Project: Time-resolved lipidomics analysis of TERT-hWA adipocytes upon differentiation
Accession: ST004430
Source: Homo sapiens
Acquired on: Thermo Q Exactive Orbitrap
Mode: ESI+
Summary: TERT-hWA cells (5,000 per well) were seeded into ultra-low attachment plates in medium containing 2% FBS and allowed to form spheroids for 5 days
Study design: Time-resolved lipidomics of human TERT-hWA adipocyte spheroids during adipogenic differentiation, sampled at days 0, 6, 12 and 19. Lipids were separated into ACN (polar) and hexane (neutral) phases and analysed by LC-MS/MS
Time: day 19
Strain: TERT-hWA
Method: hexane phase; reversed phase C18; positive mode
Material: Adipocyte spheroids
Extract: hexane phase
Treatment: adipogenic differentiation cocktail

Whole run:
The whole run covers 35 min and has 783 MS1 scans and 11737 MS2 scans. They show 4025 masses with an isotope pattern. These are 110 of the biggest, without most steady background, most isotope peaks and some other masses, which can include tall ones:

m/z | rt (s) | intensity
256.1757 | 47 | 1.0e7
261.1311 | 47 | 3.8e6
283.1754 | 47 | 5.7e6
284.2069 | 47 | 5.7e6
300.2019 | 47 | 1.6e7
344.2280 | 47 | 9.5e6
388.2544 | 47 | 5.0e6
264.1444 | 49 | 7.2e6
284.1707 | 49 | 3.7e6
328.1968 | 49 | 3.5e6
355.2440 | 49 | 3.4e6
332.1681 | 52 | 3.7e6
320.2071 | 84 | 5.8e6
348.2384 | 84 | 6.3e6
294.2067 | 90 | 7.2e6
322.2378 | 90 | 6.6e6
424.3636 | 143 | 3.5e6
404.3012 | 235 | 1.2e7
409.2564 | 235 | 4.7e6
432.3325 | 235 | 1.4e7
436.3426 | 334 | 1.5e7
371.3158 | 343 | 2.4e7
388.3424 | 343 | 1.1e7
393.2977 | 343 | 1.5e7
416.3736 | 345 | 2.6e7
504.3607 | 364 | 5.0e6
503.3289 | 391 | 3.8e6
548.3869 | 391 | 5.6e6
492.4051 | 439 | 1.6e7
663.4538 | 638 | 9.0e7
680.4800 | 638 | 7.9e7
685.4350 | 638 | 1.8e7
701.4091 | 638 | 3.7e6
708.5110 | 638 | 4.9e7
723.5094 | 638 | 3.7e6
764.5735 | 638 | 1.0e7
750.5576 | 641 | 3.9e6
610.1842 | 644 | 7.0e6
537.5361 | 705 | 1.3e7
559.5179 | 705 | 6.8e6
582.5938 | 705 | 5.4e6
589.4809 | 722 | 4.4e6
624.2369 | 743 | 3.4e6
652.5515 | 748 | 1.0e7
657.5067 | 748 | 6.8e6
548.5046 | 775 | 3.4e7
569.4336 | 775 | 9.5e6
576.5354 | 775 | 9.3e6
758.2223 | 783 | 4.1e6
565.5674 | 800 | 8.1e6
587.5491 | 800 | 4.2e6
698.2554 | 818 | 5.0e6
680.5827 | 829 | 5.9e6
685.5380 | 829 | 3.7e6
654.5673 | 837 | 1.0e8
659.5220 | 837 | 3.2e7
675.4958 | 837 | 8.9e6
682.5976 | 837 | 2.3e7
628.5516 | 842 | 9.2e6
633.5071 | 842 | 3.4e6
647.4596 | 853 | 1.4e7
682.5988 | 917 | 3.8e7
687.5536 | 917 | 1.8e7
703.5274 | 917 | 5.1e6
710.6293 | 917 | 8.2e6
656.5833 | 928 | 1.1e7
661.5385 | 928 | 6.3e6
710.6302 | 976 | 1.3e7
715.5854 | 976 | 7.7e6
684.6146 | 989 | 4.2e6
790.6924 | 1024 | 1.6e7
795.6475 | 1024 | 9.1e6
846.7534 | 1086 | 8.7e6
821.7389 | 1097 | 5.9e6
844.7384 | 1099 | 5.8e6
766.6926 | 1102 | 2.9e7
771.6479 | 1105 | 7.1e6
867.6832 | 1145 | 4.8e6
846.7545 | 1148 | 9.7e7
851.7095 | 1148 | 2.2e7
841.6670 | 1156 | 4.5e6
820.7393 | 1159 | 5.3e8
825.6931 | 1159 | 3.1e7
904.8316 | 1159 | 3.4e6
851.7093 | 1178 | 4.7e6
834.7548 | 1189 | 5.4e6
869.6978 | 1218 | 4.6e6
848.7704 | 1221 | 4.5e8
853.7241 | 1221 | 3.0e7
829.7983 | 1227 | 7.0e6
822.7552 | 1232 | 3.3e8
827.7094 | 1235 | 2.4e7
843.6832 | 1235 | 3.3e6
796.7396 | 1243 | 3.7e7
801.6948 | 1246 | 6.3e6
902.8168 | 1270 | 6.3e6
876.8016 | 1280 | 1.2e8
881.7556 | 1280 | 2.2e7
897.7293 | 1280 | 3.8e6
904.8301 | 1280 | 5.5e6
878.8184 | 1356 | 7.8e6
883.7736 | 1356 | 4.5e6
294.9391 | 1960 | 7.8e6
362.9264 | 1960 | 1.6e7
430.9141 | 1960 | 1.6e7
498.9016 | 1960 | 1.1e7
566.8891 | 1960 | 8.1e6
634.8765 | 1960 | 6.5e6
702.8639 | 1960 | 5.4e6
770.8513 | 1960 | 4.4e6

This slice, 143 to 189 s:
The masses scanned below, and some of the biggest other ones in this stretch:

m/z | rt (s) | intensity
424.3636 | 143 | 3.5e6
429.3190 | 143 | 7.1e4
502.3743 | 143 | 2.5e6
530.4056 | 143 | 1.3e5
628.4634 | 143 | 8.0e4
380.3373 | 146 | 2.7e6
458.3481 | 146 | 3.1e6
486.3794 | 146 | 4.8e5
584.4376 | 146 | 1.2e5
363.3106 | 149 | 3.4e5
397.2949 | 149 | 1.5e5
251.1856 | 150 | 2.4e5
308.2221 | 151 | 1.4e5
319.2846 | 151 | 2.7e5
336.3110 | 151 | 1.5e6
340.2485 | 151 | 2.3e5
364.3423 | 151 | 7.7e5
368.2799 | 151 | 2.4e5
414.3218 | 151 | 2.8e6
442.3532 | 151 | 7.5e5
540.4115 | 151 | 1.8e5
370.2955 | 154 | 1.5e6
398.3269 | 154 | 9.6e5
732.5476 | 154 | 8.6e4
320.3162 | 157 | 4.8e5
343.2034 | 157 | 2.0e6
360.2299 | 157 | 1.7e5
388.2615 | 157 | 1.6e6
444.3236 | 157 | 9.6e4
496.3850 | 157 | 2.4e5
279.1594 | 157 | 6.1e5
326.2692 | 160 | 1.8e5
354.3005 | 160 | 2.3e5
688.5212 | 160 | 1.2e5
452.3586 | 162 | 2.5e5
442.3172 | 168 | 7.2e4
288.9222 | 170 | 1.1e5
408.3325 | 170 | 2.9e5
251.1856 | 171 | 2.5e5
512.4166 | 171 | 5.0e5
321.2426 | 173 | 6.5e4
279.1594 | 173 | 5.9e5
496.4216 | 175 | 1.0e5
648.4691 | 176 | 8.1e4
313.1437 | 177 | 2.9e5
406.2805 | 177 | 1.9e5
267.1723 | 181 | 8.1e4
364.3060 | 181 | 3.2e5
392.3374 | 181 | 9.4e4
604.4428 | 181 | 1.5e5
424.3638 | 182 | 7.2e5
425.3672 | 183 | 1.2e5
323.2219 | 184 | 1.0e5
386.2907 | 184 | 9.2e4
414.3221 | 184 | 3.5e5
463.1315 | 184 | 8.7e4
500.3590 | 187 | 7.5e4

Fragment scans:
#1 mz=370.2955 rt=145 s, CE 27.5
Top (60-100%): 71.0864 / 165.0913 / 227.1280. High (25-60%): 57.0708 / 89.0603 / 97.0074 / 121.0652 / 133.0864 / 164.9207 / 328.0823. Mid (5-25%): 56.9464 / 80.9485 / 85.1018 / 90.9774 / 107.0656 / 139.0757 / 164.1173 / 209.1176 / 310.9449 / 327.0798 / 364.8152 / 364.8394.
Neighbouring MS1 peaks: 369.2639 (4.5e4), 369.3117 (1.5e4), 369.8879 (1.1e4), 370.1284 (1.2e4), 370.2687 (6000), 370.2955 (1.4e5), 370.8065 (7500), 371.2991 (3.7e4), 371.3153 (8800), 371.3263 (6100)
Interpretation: Ion C21H40NO4+, likely [M+NH4]+ of C21H36O4; structure open.
Fragment ions:
- 227.1280 C12H19O4+
- 165.0913 C10H13O2+
- 139.0757 C8H11O2+
- 121.0652 C8H9O+
- 85.1018 C6H13+
- 71.0864 C5H11+
- 57.0708 C4H9+

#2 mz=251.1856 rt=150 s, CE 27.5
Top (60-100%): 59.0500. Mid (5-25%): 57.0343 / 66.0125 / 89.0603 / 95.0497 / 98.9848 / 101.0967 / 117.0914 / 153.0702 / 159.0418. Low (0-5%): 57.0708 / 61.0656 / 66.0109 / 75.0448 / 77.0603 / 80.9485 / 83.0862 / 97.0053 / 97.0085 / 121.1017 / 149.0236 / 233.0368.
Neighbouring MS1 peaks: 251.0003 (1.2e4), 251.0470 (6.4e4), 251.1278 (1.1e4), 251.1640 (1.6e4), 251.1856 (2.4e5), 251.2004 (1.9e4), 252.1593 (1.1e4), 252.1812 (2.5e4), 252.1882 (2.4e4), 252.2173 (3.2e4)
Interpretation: Ion C12H27O5+, likely [M+H]+ of C12H26O5; structure open.
Fragment ions:
- 117.0914 C6H13O2+
- 101.0967 C6H13O+
- 95.0497 C6H7O+
- 89.0603 C4H9O2+
- 83.0862 C6H11+
- 59.0500 C3H7O+
- 57.0343 C3H5O+
Possible structures for C12H26O5 [M+H]+ (probability):
- Tetrapropylene glycol, CC(O)COC(C)COC(C)COC(C)CO, p=0.31
- 1-[2-[2-(2-hydroxypropoxy)propoxy]propoxy]propan-2-ol, CC(O)COCC(C)OCC(C)OCC(C)O, p=0.06
- 3-[3-[3-(3-hydroxypropoxy)propoxy]propoxy]propan-1-ol, OCCCOCCCOCCCOCCCO, p=0.05
- CC(O)COC(C)COCC(C)OCC(C)O, p=0.03
- not listed, p=0.55

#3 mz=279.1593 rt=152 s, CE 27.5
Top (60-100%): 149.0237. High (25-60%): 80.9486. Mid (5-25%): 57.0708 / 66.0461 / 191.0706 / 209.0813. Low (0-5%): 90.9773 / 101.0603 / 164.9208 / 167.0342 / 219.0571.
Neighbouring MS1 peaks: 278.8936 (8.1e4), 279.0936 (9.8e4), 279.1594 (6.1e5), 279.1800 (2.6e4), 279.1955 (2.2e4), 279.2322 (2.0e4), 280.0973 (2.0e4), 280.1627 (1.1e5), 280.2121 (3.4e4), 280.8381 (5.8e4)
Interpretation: Ion C16H23O4+, likely [M+H]+ of C16H22O4; structure open.
Fragment ions:
- 209.0813 C11H13O4+
- 191.0706 C11H11O3+
- 167.0342 C8H7O4+
- 149.0237 C8H5O3+
- 57.0708 C4H9+
Possible structures for C16H22O4 [M+H]+ (probability):
- 2-O-pentan-2-yl 1-O-propyl benzene-1,2-dicarboxylate, CCCOC(=O)c1ccccc1C(=O)OC(C)CCC, p=0.06
- Dibutyl phthalate, CCCCOC(=O)c1ccccc1C(=O)OCCCC, p=0.04
- Diisobutyl phthalate, CC(C)COC(=O)c1ccccc1C(=O)OCC(C)C, p=0.03
- not listed, p=0.87

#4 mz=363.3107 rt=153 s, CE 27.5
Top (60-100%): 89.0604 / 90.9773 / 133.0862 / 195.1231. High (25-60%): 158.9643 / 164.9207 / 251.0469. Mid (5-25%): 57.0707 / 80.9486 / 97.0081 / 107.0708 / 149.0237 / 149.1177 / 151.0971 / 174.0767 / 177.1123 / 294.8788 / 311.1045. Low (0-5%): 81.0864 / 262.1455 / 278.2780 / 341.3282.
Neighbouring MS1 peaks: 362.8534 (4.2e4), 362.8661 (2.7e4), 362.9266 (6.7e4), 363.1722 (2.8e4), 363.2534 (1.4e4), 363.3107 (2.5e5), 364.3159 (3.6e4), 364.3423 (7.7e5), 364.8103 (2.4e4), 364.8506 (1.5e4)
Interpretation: Ion C20H43O5+, likely [M+H]+ of C20H42O5; structure open.
Fragment ions:
- 195.1231 C8H19O5+
- 151.0971 C6H15O4+
- 149.1177 C7H17O3+
- 107.0708 C4H11O3+
- 57.0707 C4H9+

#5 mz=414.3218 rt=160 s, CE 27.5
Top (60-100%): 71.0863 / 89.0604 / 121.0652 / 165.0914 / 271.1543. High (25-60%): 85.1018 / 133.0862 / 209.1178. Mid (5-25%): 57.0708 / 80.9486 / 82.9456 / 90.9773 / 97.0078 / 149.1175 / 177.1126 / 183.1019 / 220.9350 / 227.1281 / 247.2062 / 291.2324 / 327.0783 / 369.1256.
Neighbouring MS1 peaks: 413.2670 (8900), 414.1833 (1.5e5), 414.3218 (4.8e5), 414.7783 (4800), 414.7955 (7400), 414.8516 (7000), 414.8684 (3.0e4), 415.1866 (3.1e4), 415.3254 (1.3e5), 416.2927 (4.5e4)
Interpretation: Ion formula C23H44NO5+; adduct and structure open.
Fragment ions:
- 271.1543 C14H23O5+
- 227.1281 C12H19O4+
- 209.1178 C12H17O3+
- 183.1019 C10H15O3+
- 165.0914 C10H13O2+
- 149.1175 C7H17O3+
- 121.0652 C8H9O+
- 85.1018 C6H13+
- 71.0863 C5H11+
- 57.0708 C4H9+

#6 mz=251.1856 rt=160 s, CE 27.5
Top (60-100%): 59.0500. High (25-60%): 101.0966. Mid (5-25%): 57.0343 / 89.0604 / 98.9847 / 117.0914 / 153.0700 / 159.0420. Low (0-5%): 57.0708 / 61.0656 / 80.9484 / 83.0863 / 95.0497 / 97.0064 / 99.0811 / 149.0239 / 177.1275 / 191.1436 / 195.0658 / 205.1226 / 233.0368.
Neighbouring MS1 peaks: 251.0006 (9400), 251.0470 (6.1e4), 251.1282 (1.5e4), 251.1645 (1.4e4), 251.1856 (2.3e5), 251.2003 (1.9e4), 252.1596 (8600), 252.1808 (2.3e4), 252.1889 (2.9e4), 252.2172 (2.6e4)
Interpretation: Ion C12H27O5+, likely [M+H]+ of C12H26O5; structure open.
Fragment ions:
- 117.0914 C6H13O2+
- 101.0966 C6H13O+
- 95.0497 C6H7O+
- 89.0604 C4H9O2+
- 59.0500 C3H7O+
- 57.0343 C3H5O+
Possible structures for C12H26O5 [M+H]+ (probability):
- Tetrapropylene glycol, CC(O)COC(C)COC(C)COC(C)CO, p=0.31
- 1-[2-[2-(2-hydroxypropoxy)propoxy]propoxy]propan-2-ol, CC(O)COCC(C)OCC(C)OCC(C)O, p=0.06
- 3-[3-[3-(3-hydroxypropoxy)propoxy]propoxy]propan-1-ol, OCCCOCCCOCCCOCCCO, p=0.05
- CC(O)COC(C)COCC(C)OCC(C)O, p=0.03
- not listed, p=0.55

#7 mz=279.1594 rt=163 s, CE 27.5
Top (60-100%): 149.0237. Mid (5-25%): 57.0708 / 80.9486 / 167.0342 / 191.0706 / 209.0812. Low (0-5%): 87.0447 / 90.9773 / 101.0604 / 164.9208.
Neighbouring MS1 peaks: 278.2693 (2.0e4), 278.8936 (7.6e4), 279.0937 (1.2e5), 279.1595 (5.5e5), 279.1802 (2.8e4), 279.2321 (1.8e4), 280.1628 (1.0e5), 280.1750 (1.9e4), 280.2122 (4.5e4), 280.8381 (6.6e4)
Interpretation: Ion C16H23O4+, likely [M+H]+ of C16H22O4; structure open.
Fragment ions:
- 209.0812 C11H13O4+
- 191.0706 C11H11O3+
- 167.0342 C8H7O4+
- 149.0237 C8H5O3+
- 57.0708 C4H9+
Possible structures for C16H22O4 [M+H]+ (probability):
- 2-O-pentan-2-yl 1-O-propyl benzene-1,2-dicarboxylate, CCCOC(=O)c1ccccc1C(=O)OC(C)CCC, p=0.06
- Dibutyl phthalate, CCCCOC(=O)c1ccccc1C(=O)OCCCC, p=0.04
- Diisobutyl phthalate, CC(C)COC(=O)c1ccccc1C(=O)OCC(C)C, p=0.03
- not listed, p=0.87

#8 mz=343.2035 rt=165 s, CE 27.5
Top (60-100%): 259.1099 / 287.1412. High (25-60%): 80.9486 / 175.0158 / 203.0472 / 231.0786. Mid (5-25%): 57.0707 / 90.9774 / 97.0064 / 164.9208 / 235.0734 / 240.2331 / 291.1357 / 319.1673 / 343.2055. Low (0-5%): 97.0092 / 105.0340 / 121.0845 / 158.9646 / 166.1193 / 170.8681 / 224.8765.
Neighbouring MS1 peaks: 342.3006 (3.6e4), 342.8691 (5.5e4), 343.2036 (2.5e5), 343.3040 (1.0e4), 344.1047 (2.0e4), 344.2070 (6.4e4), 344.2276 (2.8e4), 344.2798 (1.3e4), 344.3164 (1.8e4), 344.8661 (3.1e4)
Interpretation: Ion C18H32O4P+, likely [M+H]+ of C18H31O4P; structure open.
Fragment ions:
- 343.2055 C18H32O4P+ (precursor)
- 287.1412 C14H24O4P+
- 259.1099 C12H20O4P+
- 231.0786 C10H16O4P+
- 203.0472 C8H12O4P+
- 175.0158 C6H8O4P+
- 57.0707 C4H9+
Possible structures for C18H31O4P [M+H]+ (probability):
- (2,4-ditert-butylphenyl) diethyl phosphate, CCOP(=O)(OCC)Oc1ccc(C(C)(C)C)cc1C(C)(C)C, p=0.33
- 2,6-ditert-butyl-4-diethoxyphosphorylphenol, CCOP(=O)(OCC)c1cc(C(C)(C)C)c(O)c(C(C)(C)C)c1, p=0.13
- not listed, p=0.54

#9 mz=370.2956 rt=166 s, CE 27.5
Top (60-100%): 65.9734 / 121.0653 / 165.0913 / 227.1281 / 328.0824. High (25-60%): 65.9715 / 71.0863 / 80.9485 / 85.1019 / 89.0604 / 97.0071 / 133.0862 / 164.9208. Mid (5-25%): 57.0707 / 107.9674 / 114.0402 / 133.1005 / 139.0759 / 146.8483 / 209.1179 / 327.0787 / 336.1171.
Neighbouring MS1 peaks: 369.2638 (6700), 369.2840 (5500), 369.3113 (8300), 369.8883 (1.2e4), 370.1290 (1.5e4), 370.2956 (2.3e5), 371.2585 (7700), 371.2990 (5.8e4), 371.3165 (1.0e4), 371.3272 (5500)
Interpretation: Ion C21H40NO4+, likely [M+NH4]+ of C21H36O4; structure open.
Fragment ions:
- 227.1281 C12H19O4+
- 165.0913 C10H13O2+
- 139.0759 C8H11O2+
- 121.0653 C8H9O+
- 85.1019 C6H13+
- 71.0863 C5H11+
- 57.0707 C4H9+
Possible structures for C21H36O4 [M+NH4]+ (probability):
- CCCCCCC(C)(C)c1ccc(OCCOCCOCCO)cc1, p=0.18
- not listed, p=0.82

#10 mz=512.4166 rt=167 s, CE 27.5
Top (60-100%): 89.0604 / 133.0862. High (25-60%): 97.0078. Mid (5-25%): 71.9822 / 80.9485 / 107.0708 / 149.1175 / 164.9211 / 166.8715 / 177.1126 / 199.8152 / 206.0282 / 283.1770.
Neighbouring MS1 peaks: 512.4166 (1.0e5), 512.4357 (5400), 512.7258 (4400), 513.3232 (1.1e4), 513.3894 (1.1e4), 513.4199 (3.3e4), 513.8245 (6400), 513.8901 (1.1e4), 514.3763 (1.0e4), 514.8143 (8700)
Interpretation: Ion C26H58NO8+, likely [M+NH4]+ of C26H54O8; structure open. Likely class: Organooxygen compounds.
Fragment ions:
- 283.1770 C12H27O7+
- 177.1126 C8H17O4+
- 149.1175 C7H17O3+
- 133.0862 C6H13O3+
- 107.0708 C4H11O3+
- 89.0604 C4H9O2+
Possible structures for C26H54O8 [M+NH4]+ (probability):
- Dodecylheptaglycol, CCCCCCCCCCCCOCCOCCOCCOCCOCCOCCOCCO, p=0.32
- CCCCCCCCCCC(C)OCCOCCOCCOCCOCCOCCOCCO (in silico), p=0.04
- not listed, p=0.64

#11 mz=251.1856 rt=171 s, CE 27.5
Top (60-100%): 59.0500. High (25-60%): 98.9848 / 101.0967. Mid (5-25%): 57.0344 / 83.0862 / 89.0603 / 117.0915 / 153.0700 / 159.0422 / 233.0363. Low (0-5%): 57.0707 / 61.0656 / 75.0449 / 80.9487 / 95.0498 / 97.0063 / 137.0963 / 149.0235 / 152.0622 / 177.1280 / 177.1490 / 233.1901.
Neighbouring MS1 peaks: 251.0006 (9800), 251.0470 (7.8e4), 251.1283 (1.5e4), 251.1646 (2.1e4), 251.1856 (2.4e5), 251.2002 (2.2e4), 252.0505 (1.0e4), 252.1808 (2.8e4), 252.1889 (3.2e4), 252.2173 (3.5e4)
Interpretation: Ion C12H27O5+, likely [M+H]+ of C12H26O5; structure open.
Fragment ions:
- 117.0915 C6H13O2+
- 101.0967 C6H13O+
- 89.0603 C4H9O2+
- 83.0862 C6H11+
- 75.0449 C3H7O2+
- 59.0500 C3H7O+
- 57.0707 C4H9+
- 57.0344 C3H5O+
Possible structures for C12H26O5 [M+H]+ (probability):
- Tetrapropylene glycol, CC(O)COC(C)COC(C)COC(C)CO, p=0.31
- 1-[2-[2-(2-hydroxypropoxy)propoxy]propoxy]propan-2-ol, CC(O)COCC(C)OCC(C)OCC(C)O, p=0.06
- 3-[3-[3-(3-hydroxypropoxy)propoxy]propoxy]propan-1-ol, OCCCOCCCOCCCOCCCO, p=0.05
- CC(O)COC(C)COCC(C)OCC(C)O, p=0.03
- not listed, p=0.55

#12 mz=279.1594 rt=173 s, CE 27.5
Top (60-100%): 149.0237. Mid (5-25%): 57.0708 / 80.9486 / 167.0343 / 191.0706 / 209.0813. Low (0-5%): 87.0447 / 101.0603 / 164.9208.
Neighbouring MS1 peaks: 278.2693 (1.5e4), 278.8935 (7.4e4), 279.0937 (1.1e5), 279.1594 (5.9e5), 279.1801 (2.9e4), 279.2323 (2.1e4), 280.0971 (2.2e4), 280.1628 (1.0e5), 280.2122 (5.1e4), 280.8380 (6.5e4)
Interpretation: Ion C16H23O4+, likely [M+H]+ of C16H22O4; structure open.
Fragment ions:
- 209.0813 C11H13O4+
- 191.0706 C11H11O3+
- 167.0343 C8H7O4+
- 149.0237 C8H5O3+
- 57.0708 C4H9+
Possible structures for C16H22O4 [M+H]+ (probability):
- 2-O-pentan-2-yl 1-O-propyl benzene-1,2-dicarboxylate, CCCOC(=O)c1ccccc1C(=O)OC(C)CCC, p=0.06
- Dibutyl phthalate, CCCCOC(=O)c1ccccc1C(=O)OCCCC, p=0.04
- Diisobutyl phthalate, CC(C)COC(=O)c1ccccc1C(=O)OCC(C)C, p=0.03
- not listed, p=0.87

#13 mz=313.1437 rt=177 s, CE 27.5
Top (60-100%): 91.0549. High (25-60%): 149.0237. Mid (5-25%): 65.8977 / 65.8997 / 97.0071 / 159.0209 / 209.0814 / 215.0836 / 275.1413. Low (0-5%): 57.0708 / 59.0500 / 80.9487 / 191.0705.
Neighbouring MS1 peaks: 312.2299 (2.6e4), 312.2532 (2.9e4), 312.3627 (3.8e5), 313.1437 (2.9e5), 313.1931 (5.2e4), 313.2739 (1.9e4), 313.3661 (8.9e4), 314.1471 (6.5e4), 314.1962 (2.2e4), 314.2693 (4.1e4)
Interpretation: Likely Benzyl butyl phthalate, CCCCOC(=O)c1ccccc1C(=O)OCc1ccccc1 or a close isomer (C19H20O4, [M+H]+).
Fragment ions:
- 209.0814 C11H13O4+
- 191.0705 C11H11O3+
- 149.0237 C8H5O3+
- 91.0549 C7H7+
- 59.0500 C3H7O+

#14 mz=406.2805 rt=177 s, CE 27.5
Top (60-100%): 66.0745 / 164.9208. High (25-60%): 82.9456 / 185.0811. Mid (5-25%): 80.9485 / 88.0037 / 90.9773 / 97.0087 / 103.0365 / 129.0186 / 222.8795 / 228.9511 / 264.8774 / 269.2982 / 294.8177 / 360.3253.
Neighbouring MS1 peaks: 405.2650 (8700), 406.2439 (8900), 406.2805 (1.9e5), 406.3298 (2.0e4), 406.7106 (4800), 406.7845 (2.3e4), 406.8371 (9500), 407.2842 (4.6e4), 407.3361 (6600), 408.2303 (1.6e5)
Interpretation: Best ion formula, uncertain: C20H40NO7+. The call may need more than this one scan. Some main peaks are unassigned, so the spectrum may be mixed.

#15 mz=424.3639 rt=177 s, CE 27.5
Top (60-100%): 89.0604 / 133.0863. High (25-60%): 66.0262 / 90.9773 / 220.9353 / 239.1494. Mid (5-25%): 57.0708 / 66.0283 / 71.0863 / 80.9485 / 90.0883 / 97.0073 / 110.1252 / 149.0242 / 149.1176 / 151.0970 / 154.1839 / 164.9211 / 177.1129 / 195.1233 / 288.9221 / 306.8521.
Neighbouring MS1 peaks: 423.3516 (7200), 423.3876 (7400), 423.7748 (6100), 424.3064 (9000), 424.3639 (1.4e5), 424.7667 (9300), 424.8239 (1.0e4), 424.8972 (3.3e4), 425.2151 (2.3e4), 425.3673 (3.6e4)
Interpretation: Likely Laureth-5, CCCCCCCCCCCCOCCOCCOCCOCCOCCO or a close isomer (C22H46O6, [M+NH4]+).
Fragment ions:
- 239.1494 C10H23O6+
- 195.1233 C8H19O5+
- 151.0970 C6H15O4+
- 149.1176 C7H17O3+
- 71.0863 C5H11+
- 57.0708 C4H9+
Possible structures for C22H46O6 [M+NH4]+ (probability):
- Laureth-5, CCCCCCCCCCCCOCCOCCOCCOCCOCCO, p=0.45
- CCCCCCCCCCC(C)OCCOCCOCCOCCOCCO, p=0.17
- CCCCCCCCCC(CC)OCCOCCOCCOCCOCCO, p=0.09
- CCCCCCCC(CCCC)OCCOCCOCCOCCOCCO, p=0.04
- not listed, p=0.25

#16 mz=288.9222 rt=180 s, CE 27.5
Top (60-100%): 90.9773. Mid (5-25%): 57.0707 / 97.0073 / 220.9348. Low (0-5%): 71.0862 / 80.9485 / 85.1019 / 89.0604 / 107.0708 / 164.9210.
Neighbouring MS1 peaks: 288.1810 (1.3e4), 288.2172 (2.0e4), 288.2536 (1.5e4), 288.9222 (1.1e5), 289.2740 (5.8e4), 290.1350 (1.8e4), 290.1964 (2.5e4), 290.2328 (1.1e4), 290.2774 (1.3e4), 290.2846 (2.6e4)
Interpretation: Reads as inorganic or metal-containing ion. A better scan would help confirm this. The spectrum may be mixed.

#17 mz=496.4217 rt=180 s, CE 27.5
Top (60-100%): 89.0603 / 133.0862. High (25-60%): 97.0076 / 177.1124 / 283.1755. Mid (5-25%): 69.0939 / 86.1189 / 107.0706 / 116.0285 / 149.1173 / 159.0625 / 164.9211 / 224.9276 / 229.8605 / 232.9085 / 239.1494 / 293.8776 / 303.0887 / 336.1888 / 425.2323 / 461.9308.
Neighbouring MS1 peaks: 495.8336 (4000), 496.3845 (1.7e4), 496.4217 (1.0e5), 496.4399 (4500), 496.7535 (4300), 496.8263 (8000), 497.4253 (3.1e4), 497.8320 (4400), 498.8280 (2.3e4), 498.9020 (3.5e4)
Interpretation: Ion C26H58NO7+, likely [M+NH4]+ of C26H54O7; structure open.
Fragment ions:
- 283.1755 C12H27O7+
- 239.1494 C10H23O6+
- 149.1173 C7H17O3+
- 107.0706 C4H11O3+

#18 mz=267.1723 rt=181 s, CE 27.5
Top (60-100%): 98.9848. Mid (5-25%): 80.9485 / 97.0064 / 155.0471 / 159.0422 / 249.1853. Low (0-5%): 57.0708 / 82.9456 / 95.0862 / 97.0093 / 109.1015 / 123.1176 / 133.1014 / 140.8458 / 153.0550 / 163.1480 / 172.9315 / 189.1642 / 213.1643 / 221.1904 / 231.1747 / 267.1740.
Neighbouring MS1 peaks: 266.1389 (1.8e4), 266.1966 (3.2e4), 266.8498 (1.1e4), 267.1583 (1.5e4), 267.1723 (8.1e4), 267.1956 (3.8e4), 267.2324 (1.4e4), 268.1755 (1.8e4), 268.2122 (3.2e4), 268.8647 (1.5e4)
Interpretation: Likely Tributyl phosphate, CCCCOP(=O)(OCCCC)OCCCC or a close isomer (C12H27O4P, [M+H]+). The spectrum may be mixed.
Fragment ions:
- 267.1740 C12H28O4P+ (precursor)
- 155.0471 C4H12O4P+
- 109.1015 C8H13+
- 98.9848 H4O4P+
- 95.0862 C7H11+
- 57.0708 C4H9+
Possible structures for C12H27O4P [M+H]+ (probability):
- Tributyl phosphate, CCCCOP(=O)(OCCCC)OCCCC, p=0.39
- Triisobutyl phosphate, CC(C)COP(=O)(OCC(C)C)OCC(C)C, p=0.04
- not listed, p=0.57

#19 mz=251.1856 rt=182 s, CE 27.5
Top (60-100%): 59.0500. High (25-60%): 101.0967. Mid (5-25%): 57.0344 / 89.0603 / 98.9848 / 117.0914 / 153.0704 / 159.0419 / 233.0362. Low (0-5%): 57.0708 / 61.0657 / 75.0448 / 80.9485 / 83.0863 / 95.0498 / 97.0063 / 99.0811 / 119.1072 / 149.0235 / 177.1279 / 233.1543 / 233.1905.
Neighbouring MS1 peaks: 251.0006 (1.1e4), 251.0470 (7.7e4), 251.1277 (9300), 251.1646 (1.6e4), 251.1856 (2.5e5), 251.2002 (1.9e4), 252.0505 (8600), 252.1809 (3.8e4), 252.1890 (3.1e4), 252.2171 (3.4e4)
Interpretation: Ion C12H27O5+, likely [M+H]+ of C12H26O5; structure open.
Fragment ions:
- 117.0914 C6H13O2+
- 101.0967 C6H13O+
- 95.0498 C6H7O+
- 89.0603 C4H9O2+
- 83.0863 C6H11+
- 75.0448 C3H7O2+
- 59.0500 C3H7O+
- 57.0344 C3H5O+
Possible structures for C12H26O5 [M+H]+ (probability):
- Tetrapropylene glycol, CC(O)COC(C)COC(C)COC(C)CO, p=0.31
- 1-[2-[2-(2-hydroxypropoxy)propoxy]propoxy]propan-2-ol, CC(O)COCC(C)OCC(C)OCC(C)O, p=0.06
- 3-[3-[3-(3-hydroxypropoxy)propoxy]propoxy]propan-1-ol, OCCCOCCCOCCCOCCCO, p=0.05
- CC(O)COC(C)COCC(C)OCC(C)O, p=0.03
- not listed, p=0.55

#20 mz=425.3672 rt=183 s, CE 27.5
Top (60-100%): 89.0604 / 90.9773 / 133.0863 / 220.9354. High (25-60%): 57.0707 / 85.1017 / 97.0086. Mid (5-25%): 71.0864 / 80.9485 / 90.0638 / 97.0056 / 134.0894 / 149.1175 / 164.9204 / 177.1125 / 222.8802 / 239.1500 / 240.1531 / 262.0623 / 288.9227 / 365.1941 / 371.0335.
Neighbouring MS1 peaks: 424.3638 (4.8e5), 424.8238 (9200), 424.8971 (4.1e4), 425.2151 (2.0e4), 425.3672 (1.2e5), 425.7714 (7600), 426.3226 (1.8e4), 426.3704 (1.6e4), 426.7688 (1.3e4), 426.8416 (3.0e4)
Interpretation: Ion formula C22H50NO6+; adduct and structure open. What was isolated is the M+1 isotope of that ion.

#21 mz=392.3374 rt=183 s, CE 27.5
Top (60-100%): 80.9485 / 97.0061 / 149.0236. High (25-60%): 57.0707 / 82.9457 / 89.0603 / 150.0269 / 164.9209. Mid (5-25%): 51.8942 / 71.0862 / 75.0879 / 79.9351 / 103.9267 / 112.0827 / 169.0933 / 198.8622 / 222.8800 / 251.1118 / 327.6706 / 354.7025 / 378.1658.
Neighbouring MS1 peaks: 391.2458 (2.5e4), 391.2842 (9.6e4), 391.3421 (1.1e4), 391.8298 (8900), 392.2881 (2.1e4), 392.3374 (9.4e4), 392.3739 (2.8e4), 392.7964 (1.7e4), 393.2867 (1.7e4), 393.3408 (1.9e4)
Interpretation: Best ion formula, uncertain: C21H46NO5+. The call may need more than this one scan. Some main peaks are unassigned, so the spectrum may be mixed.

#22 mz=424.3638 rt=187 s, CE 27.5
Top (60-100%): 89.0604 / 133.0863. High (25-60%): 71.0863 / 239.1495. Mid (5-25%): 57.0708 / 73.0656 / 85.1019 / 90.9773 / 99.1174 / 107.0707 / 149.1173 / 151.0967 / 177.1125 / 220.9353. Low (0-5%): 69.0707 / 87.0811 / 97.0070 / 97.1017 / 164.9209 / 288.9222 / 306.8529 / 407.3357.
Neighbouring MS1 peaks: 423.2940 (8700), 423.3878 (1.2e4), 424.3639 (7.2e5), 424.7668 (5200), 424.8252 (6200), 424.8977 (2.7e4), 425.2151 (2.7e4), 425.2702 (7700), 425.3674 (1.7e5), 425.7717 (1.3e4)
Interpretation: [M+NH4]+ of C22H46O6; a weak lead is Laureth-5, CCCCCCCCCCCCOCCOCCOCCOCCOCCO or something close to it. Likely class: Organooxygen compounds.
Fragment ions:
- 239.1495 C10H23O6+
- 151.0967 C6H15O4+
- 149.1173 C7H17O3+
- 107.0707 C4H11O3+
- 99.1174 C7H15+
- 85.1019 C6H13+
- 73.0656 C4H9O+
- 71.0863 C5H11+
- 69.0707 C5H9+
- 57.0708 C4H9+

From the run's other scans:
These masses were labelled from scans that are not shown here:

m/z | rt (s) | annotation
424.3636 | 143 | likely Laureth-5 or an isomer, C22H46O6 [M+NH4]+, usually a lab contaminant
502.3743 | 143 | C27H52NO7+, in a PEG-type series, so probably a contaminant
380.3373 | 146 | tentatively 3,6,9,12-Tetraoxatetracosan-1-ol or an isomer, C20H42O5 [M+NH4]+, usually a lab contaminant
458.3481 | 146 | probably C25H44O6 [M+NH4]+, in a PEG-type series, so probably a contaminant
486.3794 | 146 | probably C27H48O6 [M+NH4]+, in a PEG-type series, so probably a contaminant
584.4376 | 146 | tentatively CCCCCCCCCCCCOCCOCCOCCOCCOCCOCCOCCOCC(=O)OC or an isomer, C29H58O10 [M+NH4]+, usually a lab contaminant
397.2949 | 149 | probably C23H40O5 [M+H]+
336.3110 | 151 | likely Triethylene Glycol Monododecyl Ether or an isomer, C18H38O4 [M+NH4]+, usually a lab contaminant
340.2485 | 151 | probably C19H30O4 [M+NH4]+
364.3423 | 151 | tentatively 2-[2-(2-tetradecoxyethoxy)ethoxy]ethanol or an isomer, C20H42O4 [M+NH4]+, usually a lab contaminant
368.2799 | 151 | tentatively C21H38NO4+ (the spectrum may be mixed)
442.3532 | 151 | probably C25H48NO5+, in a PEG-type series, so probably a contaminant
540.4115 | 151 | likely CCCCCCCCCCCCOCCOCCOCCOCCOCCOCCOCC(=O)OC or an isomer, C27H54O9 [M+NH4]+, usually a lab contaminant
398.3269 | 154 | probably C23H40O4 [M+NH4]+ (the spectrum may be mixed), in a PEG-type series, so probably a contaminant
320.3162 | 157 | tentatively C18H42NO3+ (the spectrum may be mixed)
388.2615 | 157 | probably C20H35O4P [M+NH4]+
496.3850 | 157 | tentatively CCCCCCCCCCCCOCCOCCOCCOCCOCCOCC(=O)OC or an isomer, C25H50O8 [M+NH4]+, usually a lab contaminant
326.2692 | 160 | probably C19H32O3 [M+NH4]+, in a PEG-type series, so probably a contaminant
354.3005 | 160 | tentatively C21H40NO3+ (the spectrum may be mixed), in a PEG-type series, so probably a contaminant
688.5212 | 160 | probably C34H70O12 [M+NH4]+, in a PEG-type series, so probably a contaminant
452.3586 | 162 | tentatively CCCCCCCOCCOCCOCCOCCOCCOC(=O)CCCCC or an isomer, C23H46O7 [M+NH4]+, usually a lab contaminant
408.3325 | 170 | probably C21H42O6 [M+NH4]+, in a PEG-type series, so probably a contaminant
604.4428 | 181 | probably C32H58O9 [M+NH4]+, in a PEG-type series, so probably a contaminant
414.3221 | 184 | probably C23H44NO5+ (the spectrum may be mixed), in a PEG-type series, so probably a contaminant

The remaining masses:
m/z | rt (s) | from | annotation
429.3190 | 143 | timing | probably [M+Na]+ of the molecule that gives 424.3636 (likely Laureth-5 or an isomer), usually a lab contaminant
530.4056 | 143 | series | probably an ethoxylated polymer, in a series 44.026 Da apart in neutral mass
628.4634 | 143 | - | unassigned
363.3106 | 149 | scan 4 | probably C20H42O5 [M+H]+
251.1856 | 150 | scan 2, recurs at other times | probably C12H26O5 [M+H]+ (perhaps background, or a peak's tail)
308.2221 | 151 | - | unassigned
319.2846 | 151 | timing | probably [M+H]+ of the molecule that gives 336.3110 (likely Triethylene Glycol Monododecyl Ether or an isomer), usually a lab contaminant
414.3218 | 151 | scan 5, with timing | probably [M+NH4]+ of the molecule that gives 397.2949 (C23H40O5)
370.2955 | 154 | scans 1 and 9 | probably C21H36O4 [M+NH4]+, in a PEG-type series, so probably a contaminant
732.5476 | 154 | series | probably an ethoxylated polymer, in a series 44.026 Da apart in neutral mass
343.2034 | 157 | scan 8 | probably C18H31O4P [M+H]+
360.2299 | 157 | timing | probably [M+NH4]+ of the molecule that gives 343.2034 (C18H31O4P)
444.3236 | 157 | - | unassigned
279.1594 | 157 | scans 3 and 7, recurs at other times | probably C16H22O4 [M+H]+ (perhaps background, or a peak's tail)
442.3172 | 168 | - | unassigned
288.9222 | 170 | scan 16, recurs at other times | probably an inorganic or metal-containing ion (perhaps background, or a peak's tail)
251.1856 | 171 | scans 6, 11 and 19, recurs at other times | probably C12H26O5 [M+H]+ (perhaps background, or a peak's tail)
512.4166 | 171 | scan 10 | probably C26H54O8 [M+NH4]+
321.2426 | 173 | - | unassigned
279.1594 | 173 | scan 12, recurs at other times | probably C16H22O4 [M+H]+ (perhaps background, or a peak's tail)
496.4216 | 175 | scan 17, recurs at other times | probably C26H54O7 [M+NH4]+ (perhaps background, or a peak's tail)
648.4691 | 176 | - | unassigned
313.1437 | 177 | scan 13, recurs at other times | likely Benzyl butyl phthalate or an isomer, C19H20O4 [M+H]+, usually a lab contaminant (perhaps background, or a peak's tail)
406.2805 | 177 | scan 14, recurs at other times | tentatively C20H40NO7+ (the spectrum may be mixed) (perhaps background, or a peak's tail)
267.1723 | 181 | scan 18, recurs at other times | likely Tributyl phosphate or an isomer, C12H27O4P [M+H]+ (the spectrum may be mixed), usually a lab contaminant (perhaps background, or a peak's tail)
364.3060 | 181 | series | probably an ethoxylated polymer, in a series 44.026 Da apart in neutral mass
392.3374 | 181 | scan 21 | tentatively C21H46NO5+ (the spectrum may be mixed)
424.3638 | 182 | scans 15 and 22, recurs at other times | likely Laureth-5 or an isomer, C22H46O6 [M+NH4]+, usually a lab contaminant (perhaps background, or a peak's tail)
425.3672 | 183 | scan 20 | perhaps an isotope peak of C22H50NO6+
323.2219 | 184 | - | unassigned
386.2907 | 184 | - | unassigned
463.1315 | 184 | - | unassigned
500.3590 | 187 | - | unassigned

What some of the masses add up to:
- At 143 s, 2 masses probably come from one molecule, likely Laureth-5 or an isomer (C22H46O6), usually a lab contaminant: 424.3636 [M+NH4]+ and 429.3190 [M+Na]+.
- At 149 s, 2 masses probably come from one molecule, C23H40O5: 397.2949 [M+H]+ and 414.3218 [M+NH4]+.
- At 151 s, 2 masses probably come from one molecule, likely Triethylene Glycol Monododecyl Ether or an isomer (C18H38O4), usually a lab contaminant: 336.3110 [M+NH4]+ and 319.2846 [M+H]+.
- At 157 s, 2 masses probably come from one molecule, C18H31O4P: 343.2034 [M+H]+ and 360.2299 [M+NH4]+.